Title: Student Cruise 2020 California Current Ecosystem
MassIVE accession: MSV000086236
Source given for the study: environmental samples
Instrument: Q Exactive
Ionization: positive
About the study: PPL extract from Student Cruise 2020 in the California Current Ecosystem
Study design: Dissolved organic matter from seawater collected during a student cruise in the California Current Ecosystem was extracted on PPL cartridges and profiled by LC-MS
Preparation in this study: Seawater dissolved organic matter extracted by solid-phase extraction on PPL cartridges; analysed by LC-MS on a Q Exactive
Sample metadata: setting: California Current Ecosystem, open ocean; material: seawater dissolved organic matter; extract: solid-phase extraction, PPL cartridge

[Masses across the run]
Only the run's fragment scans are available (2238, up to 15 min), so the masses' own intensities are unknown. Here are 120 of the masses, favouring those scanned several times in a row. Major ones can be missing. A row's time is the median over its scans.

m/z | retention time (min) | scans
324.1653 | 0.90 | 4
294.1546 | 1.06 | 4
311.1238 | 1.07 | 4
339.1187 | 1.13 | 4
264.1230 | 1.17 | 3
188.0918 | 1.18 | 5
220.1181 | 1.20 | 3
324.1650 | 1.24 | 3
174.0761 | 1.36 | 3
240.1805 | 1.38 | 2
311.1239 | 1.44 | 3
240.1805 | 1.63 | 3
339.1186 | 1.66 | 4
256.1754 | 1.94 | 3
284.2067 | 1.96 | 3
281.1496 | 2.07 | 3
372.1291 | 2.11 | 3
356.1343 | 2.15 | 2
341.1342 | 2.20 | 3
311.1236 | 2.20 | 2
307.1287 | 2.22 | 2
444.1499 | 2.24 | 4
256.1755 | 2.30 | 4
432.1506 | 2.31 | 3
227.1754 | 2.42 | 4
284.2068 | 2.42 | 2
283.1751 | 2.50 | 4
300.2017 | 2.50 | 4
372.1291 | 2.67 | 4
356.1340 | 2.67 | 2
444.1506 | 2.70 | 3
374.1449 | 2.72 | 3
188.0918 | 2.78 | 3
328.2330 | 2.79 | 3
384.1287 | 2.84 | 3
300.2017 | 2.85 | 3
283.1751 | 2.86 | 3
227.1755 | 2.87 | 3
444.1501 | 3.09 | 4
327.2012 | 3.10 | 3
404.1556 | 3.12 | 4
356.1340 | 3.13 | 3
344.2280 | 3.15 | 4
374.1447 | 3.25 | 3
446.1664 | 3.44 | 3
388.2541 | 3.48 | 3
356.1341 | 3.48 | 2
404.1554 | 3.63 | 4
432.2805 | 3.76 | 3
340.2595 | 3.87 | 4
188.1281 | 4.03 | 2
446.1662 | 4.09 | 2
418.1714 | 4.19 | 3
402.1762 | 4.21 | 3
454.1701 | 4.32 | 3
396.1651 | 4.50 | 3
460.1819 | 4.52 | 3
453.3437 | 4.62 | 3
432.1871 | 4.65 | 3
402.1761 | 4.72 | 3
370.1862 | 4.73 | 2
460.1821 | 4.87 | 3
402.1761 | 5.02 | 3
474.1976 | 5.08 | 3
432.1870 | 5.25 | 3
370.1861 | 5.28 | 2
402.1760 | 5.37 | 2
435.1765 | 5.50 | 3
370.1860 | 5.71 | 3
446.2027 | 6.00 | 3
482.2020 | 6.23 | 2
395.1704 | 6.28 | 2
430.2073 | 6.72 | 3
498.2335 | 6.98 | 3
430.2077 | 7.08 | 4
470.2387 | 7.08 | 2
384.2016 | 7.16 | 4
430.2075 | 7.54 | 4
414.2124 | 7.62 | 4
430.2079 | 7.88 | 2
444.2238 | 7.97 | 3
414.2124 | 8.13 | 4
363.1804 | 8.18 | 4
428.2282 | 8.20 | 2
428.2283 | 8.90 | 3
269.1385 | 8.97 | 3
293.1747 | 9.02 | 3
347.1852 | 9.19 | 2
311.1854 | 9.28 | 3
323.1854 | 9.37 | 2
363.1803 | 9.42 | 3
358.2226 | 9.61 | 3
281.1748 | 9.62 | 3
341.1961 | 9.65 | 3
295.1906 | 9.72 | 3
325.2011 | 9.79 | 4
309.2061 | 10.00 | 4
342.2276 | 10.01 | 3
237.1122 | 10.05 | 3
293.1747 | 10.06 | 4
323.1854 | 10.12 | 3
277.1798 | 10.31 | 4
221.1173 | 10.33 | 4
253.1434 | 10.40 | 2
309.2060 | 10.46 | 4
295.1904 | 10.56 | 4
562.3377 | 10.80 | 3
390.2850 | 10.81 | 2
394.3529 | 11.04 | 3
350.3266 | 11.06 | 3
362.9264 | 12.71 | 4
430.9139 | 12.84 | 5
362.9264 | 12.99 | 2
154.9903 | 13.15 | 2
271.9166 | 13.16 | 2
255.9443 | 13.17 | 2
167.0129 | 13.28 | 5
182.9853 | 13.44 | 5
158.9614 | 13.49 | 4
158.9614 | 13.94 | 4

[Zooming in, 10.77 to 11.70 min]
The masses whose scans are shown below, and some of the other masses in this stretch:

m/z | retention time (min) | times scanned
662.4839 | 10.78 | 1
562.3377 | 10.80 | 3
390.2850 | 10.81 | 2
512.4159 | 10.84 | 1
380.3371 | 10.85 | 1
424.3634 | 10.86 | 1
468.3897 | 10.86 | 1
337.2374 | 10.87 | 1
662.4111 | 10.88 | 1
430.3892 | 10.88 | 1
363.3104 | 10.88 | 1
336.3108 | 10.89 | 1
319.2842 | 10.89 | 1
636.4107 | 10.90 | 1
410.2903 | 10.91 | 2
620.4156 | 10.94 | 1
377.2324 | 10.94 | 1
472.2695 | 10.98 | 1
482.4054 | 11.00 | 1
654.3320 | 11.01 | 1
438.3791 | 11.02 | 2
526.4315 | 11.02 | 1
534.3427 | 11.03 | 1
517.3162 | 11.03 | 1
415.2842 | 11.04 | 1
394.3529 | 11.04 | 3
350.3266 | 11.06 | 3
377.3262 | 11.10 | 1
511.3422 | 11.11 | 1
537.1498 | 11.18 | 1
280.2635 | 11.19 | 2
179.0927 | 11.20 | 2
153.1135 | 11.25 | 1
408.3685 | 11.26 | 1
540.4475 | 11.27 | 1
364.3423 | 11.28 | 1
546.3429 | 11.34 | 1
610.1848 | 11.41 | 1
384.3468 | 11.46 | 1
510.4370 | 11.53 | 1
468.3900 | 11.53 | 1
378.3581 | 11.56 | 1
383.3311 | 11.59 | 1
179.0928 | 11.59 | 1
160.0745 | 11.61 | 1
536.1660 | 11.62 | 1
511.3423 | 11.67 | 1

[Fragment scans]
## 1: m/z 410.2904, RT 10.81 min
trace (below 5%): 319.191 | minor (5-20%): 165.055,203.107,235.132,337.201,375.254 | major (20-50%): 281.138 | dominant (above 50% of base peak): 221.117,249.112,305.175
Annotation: Likely formula C23H36O5 ([M+NH4]+, ion C23H40NO5+). Some main peaks are unassigned, so the spectrum may be mixed.

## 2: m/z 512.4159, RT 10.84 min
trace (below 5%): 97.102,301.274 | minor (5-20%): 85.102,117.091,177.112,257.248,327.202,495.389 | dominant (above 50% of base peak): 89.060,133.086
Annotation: Likely Dodecylheptaglycol, CCCCCCCCCCCCOCCOCCOCCOCCOCCOCCOCCO or a close isomer (C26H54O8, [M+NH4]+). Estimated probability 0.70.
Annotated peaks:
- 495.389: C26H55O8+ loss of NH3
- 327.202: C14H31O8+
- 257.248: C16H33O2+
- 177.112: C8H17O4+
- 133.086: C6H13O3+
- 117.091: C6H13O2+
- 97.102: C7H13+
- 89.060: C4H9O2+
- 85.102: C6H13+

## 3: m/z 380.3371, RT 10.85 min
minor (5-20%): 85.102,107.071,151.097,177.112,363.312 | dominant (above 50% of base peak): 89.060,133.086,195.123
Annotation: Tentatively 3,6,9,12-Tetraoxatetracosan-1-ol, CCCCCCCCCCCCOCCOCCOCCOCCO or a related isomer (C20H42O5, [M+NH4]+). Estimated probability 0.69. Class: Organooxygen compounds.
Annotated peaks:
- 363.312: C20H43O5+ loss of NH3
- 195.123: C8H19O5+
- 151.097: C6H15O4+
- 107.071: C4H11O3+
- 85.102: C6H13+

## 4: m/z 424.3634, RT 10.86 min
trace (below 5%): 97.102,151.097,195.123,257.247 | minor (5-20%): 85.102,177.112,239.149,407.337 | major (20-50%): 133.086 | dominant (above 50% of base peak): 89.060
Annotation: Tentatively Laureth-5, CCCCCCCCCCCCOCCOCCOCCOCCOCCO or a related isomer (C22H46O6, [M+NH4]+). Estimated probability 0.67.
Annotated peaks:
- 239.149: C10H23O6+
- 85.102: C6H13+

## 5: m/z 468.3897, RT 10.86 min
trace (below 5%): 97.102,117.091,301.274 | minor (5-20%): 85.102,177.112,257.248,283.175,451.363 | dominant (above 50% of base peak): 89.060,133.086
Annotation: Likely formula C24H50O7 ([M+NH4]+, ion C24H54NO7+). Estimated probability 0.82.
Annotated peaks:
- 451.363: C24H51O7+ loss of NH3
- 283.175: C12H27O7+
- 257.248: C16H33O2+
- 85.102: C6H13+
Possible structures for C24H50O7 [M+NH4]+ (probability):
- Hexaethylene glycol monododecyl ether, CCCCCCCCCCCCOCCOCCOCCOCCOCCOCCO 34%
- CCCCCCCCCCC(C)OCCOCCOCCOCCOCCOCCO (in silico) 5%
- none of these 61%

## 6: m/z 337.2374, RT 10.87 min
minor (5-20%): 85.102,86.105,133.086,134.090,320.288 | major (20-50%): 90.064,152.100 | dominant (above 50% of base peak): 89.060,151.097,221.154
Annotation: Likely formula C20H32O4 ([M+H]+, ion C20H33O4+). Estimated probability 0.89.
Annotated peaks:
- 221.154: C14H21O2+
- 151.097: C6H15O4+
- 85.102: C6H13+

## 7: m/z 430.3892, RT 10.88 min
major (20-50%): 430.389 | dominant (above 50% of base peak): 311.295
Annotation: Ion formula C25H52NO4+; adduct and structure open.

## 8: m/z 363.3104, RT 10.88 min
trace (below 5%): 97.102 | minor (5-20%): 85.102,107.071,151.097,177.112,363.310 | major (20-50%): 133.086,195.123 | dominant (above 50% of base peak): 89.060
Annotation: Comes out with scan 3, and the two masses fit one molecule, C20H42O5, as [M+NH4]+ there and [M+H]+ here. Tentatively 3,6,9,12-Tetraoxatetracosan-1-ol, CCCCCCCCCCCCOCCOCCOCCOCCO or a related isomer (C20H42O5, [M+H]+). Estimated probability 0.58.
Annotated peaks:
- 363.310: C20H43O5+ (precursor)
- 195.123: C8H19O5+
- 151.097: C6H15O4+
- 107.071: C4H11O3+
- 85.102: C6H13+
Possible structures for C20H42O5 [M+H]+ (probability):
- 3,6,9,12-Tetraoxatetracosan-1-ol, CCCCCCCCCCCCOCCOCCOCCOCCO 30%
- 2-[2-[2-[2-(3-methylundecoxy)ethoxy]ethoxy]ethoxy]ethanol, CCCCCCCCC(C)CCOCCOCCOCCOCCO 3%
- none of these 67%

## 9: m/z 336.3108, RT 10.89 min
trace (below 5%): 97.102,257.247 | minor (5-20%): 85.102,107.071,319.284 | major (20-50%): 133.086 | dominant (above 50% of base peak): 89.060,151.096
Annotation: Likely Triethylene Glycol Monododecyl Ether, CCCCCCCCCCCCOCCOCCOCCO or a close isomer (C18H38O4, [M+NH4]+). Estimated probability 0.72. Class: Organooxygen compounds.
Annotated peaks:
- 151.096: C6H15O4+
- 107.071: C4H11O3+
- 85.102: C6H13+

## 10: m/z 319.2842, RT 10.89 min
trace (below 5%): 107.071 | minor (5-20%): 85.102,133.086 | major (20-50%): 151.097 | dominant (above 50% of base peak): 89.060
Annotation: Appears at about the same time as scan 9, and together they fit one molecule, C18H38O4, as [M+NH4]+ there and [M+H]+ here. Triethylene Glycol Monododecyl Ether, C18H38O4, [M+H]+, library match (level 2). SMILES CCCCCCCCCCCCOCCOCCOCCO Chain isomers are possible.
Annotated peaks:
- 151.097: C6H15O4+
- 107.071: C4H11O3+
- 85.102: C6H13+

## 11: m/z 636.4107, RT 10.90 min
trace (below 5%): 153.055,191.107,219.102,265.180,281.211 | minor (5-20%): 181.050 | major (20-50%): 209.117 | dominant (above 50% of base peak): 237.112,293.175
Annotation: Best ion formula, uncertain: C35H58NO9+. Estimated probability 0.62.
Annotated peaks:
- 293.175: C17H25O4+
- 237.112: C13H17O4+
- 219.102: C13H15O3+
- 209.117: C12H17O3+
- 191.107: C12H15O2+
- 181.050: C9H9O4+

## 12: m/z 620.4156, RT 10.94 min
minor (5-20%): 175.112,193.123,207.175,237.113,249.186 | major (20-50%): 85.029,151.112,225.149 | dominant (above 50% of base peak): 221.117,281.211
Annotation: Best ion formula, uncertain: C35H58NO8+. Estimated probability 0.84.
Annotated peaks:
- 281.211: C17H29O3+
- 249.186: C16H25O2+
- 237.113: C13H17O4+
- 225.149: C13H21O3+
- 221.117: C13H17O3+
- 207.175: C14H23O+
- 193.123: C12H17O2+
- 175.112: C12H15O+
- 151.112: C10H15O+
- 85.029: C4H5O2+

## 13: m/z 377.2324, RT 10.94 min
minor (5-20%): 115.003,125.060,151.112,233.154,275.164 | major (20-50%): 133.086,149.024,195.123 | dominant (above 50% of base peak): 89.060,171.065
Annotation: Likely formula C22H32O5 ([M+H]+, ion C22H33O5+). Estimated probability 0.83.
Annotated peaks:
- 275.164: C17H23O3+
- 233.154: C15H21O2+
- 195.123: C8H19O5+
- 171.065: C8H11O4+
- 151.112: C10H15O+
- 149.024: C8H5O3+
- 125.060: C7H9O2+
- 115.003: C4H3O4+

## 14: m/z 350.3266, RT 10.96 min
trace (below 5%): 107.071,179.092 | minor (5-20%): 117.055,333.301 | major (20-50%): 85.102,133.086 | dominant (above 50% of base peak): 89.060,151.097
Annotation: Tentatively 2-[2-(2-tridecoxyethoxy)ethoxy]ethanol, CCCCCCCCCCCCCOCCOCCOCCO or a related isomer (C19H40O4, [M+NH4]+). Estimated probability 0.57.
Annotated peaks:
- 333.301: C19H41O4+ loss of NH3
- 151.097: C6H15O4+
- 117.055: C5H9O3+
- 107.071: C4H11O3+
- 85.102: C6H13+

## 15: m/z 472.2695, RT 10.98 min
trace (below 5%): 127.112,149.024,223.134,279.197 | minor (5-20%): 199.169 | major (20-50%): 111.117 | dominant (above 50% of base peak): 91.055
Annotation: Tentatively CC(C)C(=O)OCC(C)(C)C(OC(=O)c1ccccc1C(=O)OCc1ccccc1)C(C)C or a related isomer (C27H34O6, [M+NH4]+). Estimated probability 0.55.
Annotated peaks:
- 199.169: C12H23O2+
- 111.117: C8H15+
- 91.055: C7H7+

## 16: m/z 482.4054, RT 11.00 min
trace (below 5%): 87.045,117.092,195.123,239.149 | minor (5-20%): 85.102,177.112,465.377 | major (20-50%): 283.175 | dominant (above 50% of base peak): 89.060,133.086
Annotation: Likely formula C25H52O7 ([M+NH4]+, ion C25H56NO7+). Estimated probability 0.88.
Annotated peaks:
- 283.175: C12H27O7+
- 85.102: C6H13+
Possible structures for C25H52O7 [M+NH4]+ (probability):
- CCCCCCCCCCCCCOCCOCCOCCOCCOCCOCCO 27%
- CCCCCCCCCCCC(C)OCCOCCOCCOCCOCCOCCO (in silico) 8%
- none of these 65%

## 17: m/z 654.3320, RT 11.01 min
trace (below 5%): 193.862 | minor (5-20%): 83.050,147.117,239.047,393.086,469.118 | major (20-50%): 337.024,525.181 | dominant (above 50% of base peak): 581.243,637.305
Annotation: Best ion formula, uncertain: C33H54NO8P2+.

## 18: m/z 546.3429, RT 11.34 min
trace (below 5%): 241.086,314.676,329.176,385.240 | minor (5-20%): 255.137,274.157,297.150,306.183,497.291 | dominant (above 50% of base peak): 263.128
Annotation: Best ion formula, uncertain: C31H48NO7+. This ion alone may not settle the call. Estimated probability 0.60.
Annotated peaks:
- 497.291: C30H41O6+
- 385.240: C24H33O4+
- 329.176: C20H25O4+
- 306.183: C18H26O4+•
- 297.150: C19H21O3+
- 263.128: C15H19O4+

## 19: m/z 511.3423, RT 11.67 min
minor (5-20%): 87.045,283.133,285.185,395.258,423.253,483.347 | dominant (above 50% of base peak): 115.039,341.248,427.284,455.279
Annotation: Ion formula C32H47O5+; adduct and structure open.

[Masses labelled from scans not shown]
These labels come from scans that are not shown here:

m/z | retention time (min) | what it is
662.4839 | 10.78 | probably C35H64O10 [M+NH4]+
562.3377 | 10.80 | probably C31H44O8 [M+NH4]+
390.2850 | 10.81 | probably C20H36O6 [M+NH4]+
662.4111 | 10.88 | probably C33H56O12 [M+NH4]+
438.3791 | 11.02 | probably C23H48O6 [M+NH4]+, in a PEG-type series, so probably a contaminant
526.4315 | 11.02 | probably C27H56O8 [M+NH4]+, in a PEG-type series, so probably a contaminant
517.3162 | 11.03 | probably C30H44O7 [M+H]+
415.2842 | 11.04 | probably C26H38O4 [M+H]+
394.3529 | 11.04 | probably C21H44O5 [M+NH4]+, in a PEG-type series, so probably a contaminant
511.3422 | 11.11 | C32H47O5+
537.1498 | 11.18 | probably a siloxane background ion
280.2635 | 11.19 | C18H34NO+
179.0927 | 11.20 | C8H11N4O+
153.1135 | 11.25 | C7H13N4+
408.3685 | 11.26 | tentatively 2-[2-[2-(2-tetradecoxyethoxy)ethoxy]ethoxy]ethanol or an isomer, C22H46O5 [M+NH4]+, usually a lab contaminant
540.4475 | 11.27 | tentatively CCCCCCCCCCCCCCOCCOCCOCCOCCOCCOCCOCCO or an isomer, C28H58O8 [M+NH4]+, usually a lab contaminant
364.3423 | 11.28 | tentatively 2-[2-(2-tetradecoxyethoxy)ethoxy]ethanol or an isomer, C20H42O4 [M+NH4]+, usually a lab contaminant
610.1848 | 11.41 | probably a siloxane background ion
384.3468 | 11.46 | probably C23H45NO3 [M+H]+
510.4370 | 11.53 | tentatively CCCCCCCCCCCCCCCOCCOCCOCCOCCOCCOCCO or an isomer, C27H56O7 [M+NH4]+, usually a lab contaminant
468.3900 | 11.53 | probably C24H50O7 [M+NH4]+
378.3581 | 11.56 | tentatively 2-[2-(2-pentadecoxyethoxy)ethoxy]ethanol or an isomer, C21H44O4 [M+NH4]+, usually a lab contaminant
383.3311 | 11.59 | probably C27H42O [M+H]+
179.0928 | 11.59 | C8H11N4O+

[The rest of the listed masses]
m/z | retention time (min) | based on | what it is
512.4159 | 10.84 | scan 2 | likely Dodecylheptaglycol or an isomer, C26H54O8 [M+NH4]+, usually a lab contaminant
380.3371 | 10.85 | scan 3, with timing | probably [M+NH4]+ of the molecule that gives 363.3104 (tentatively 3,6,9,12-Tetraoxatetracosan-1-ol or an isomer), usually a lab contaminant
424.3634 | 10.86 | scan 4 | tentatively Laureth-5 or an isomer, C22H46O6 [M+NH4]+, usually a lab contaminant
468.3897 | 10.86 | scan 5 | probably C24H50O7 [M+NH4]+, in a PEG-type series, so probably a contaminant
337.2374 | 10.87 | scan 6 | probably C20H32O4 [M+H]+
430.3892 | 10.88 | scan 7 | probably C25H52NO4+
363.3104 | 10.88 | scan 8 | tentatively 3,6,9,12-Tetraoxatetracosan-1-ol or an isomer, C20H42O5 [M+H]+, usually a lab contaminant
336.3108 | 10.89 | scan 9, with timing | probably [M+NH4]+ of the molecule that gives 319.2842 (putatively Triethylene Glycol Monododecyl Ether or an isomer), usually a lab contaminant
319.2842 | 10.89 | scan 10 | putatively Triethylene Glycol Monododecyl Ether or an isomer, C18H38O4 [M+H]+, usually a lab contaminant
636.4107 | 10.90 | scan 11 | tentatively C35H58NO9+
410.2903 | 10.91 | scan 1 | probably C23H36O5 [M+NH4]+ (the spectrum may be mixed)
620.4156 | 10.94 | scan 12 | tentatively C35H58NO8+
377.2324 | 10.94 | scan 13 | probably C22H32O5 [M+H]+
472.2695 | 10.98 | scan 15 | tentatively CC(C)C(=O)OCC(C)(C)C(OC(=O)c1ccccc1C(=O)OCc1ccccc1)C(C)C or an isomer, C27H34O6 [M+NH4]+, usually a lab contaminant
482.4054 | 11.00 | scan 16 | probably C25H52O7 [M+NH4]+, in a PEG-type series, so probably a contaminant
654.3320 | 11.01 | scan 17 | tentatively C33H54NO8P2+
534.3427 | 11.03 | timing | probably [M+NH4]+ of the molecule that gives 517.3162 (C30H44O7)
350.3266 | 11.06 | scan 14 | tentatively 2-[2-(2-tridecoxyethoxy)ethoxy]ethanol or an isomer, C19H40O4 [M+NH4]+, usually a lab contaminant
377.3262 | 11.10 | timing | probably [M+H]+ of the molecule that gives 394.3529 (C21H44O5), in a PEG-type series, so probably a contaminant
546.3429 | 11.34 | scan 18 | tentatively C31H48NO7+
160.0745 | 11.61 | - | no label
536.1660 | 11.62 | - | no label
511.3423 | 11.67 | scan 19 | probably C32H47O5+

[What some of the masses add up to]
- At 10.88 min, 2 masses probably come from one molecule, tentatively 3,6,9,12-Tetraoxatetracosan-1-ol or an isomer (C20H42O5), usually a lab contaminant: 363.3104 [M+H]+ and 380.3371 [M+NH4]+.
- At 10.89 min, 2 masses probably come from one molecule, putatively Triethylene Glycol Monododecyl Ether or an isomer (C18H38O4), usually a lab contaminant: 319.2842 [M+H]+ and 336.3108 [M+NH4]+.
- At 11.03 min, 2 masses probably come from one molecule, C30H44O7: 517.3162 [M+H]+ and 534.3427 [M+NH4]+.
- At 11.04 min, 2 masses probably come from one molecule, C21H44O5, in a PEG-type series, so probably a contaminant: 394.3529 [M+NH4]+ and 377.3262 [M+H]+.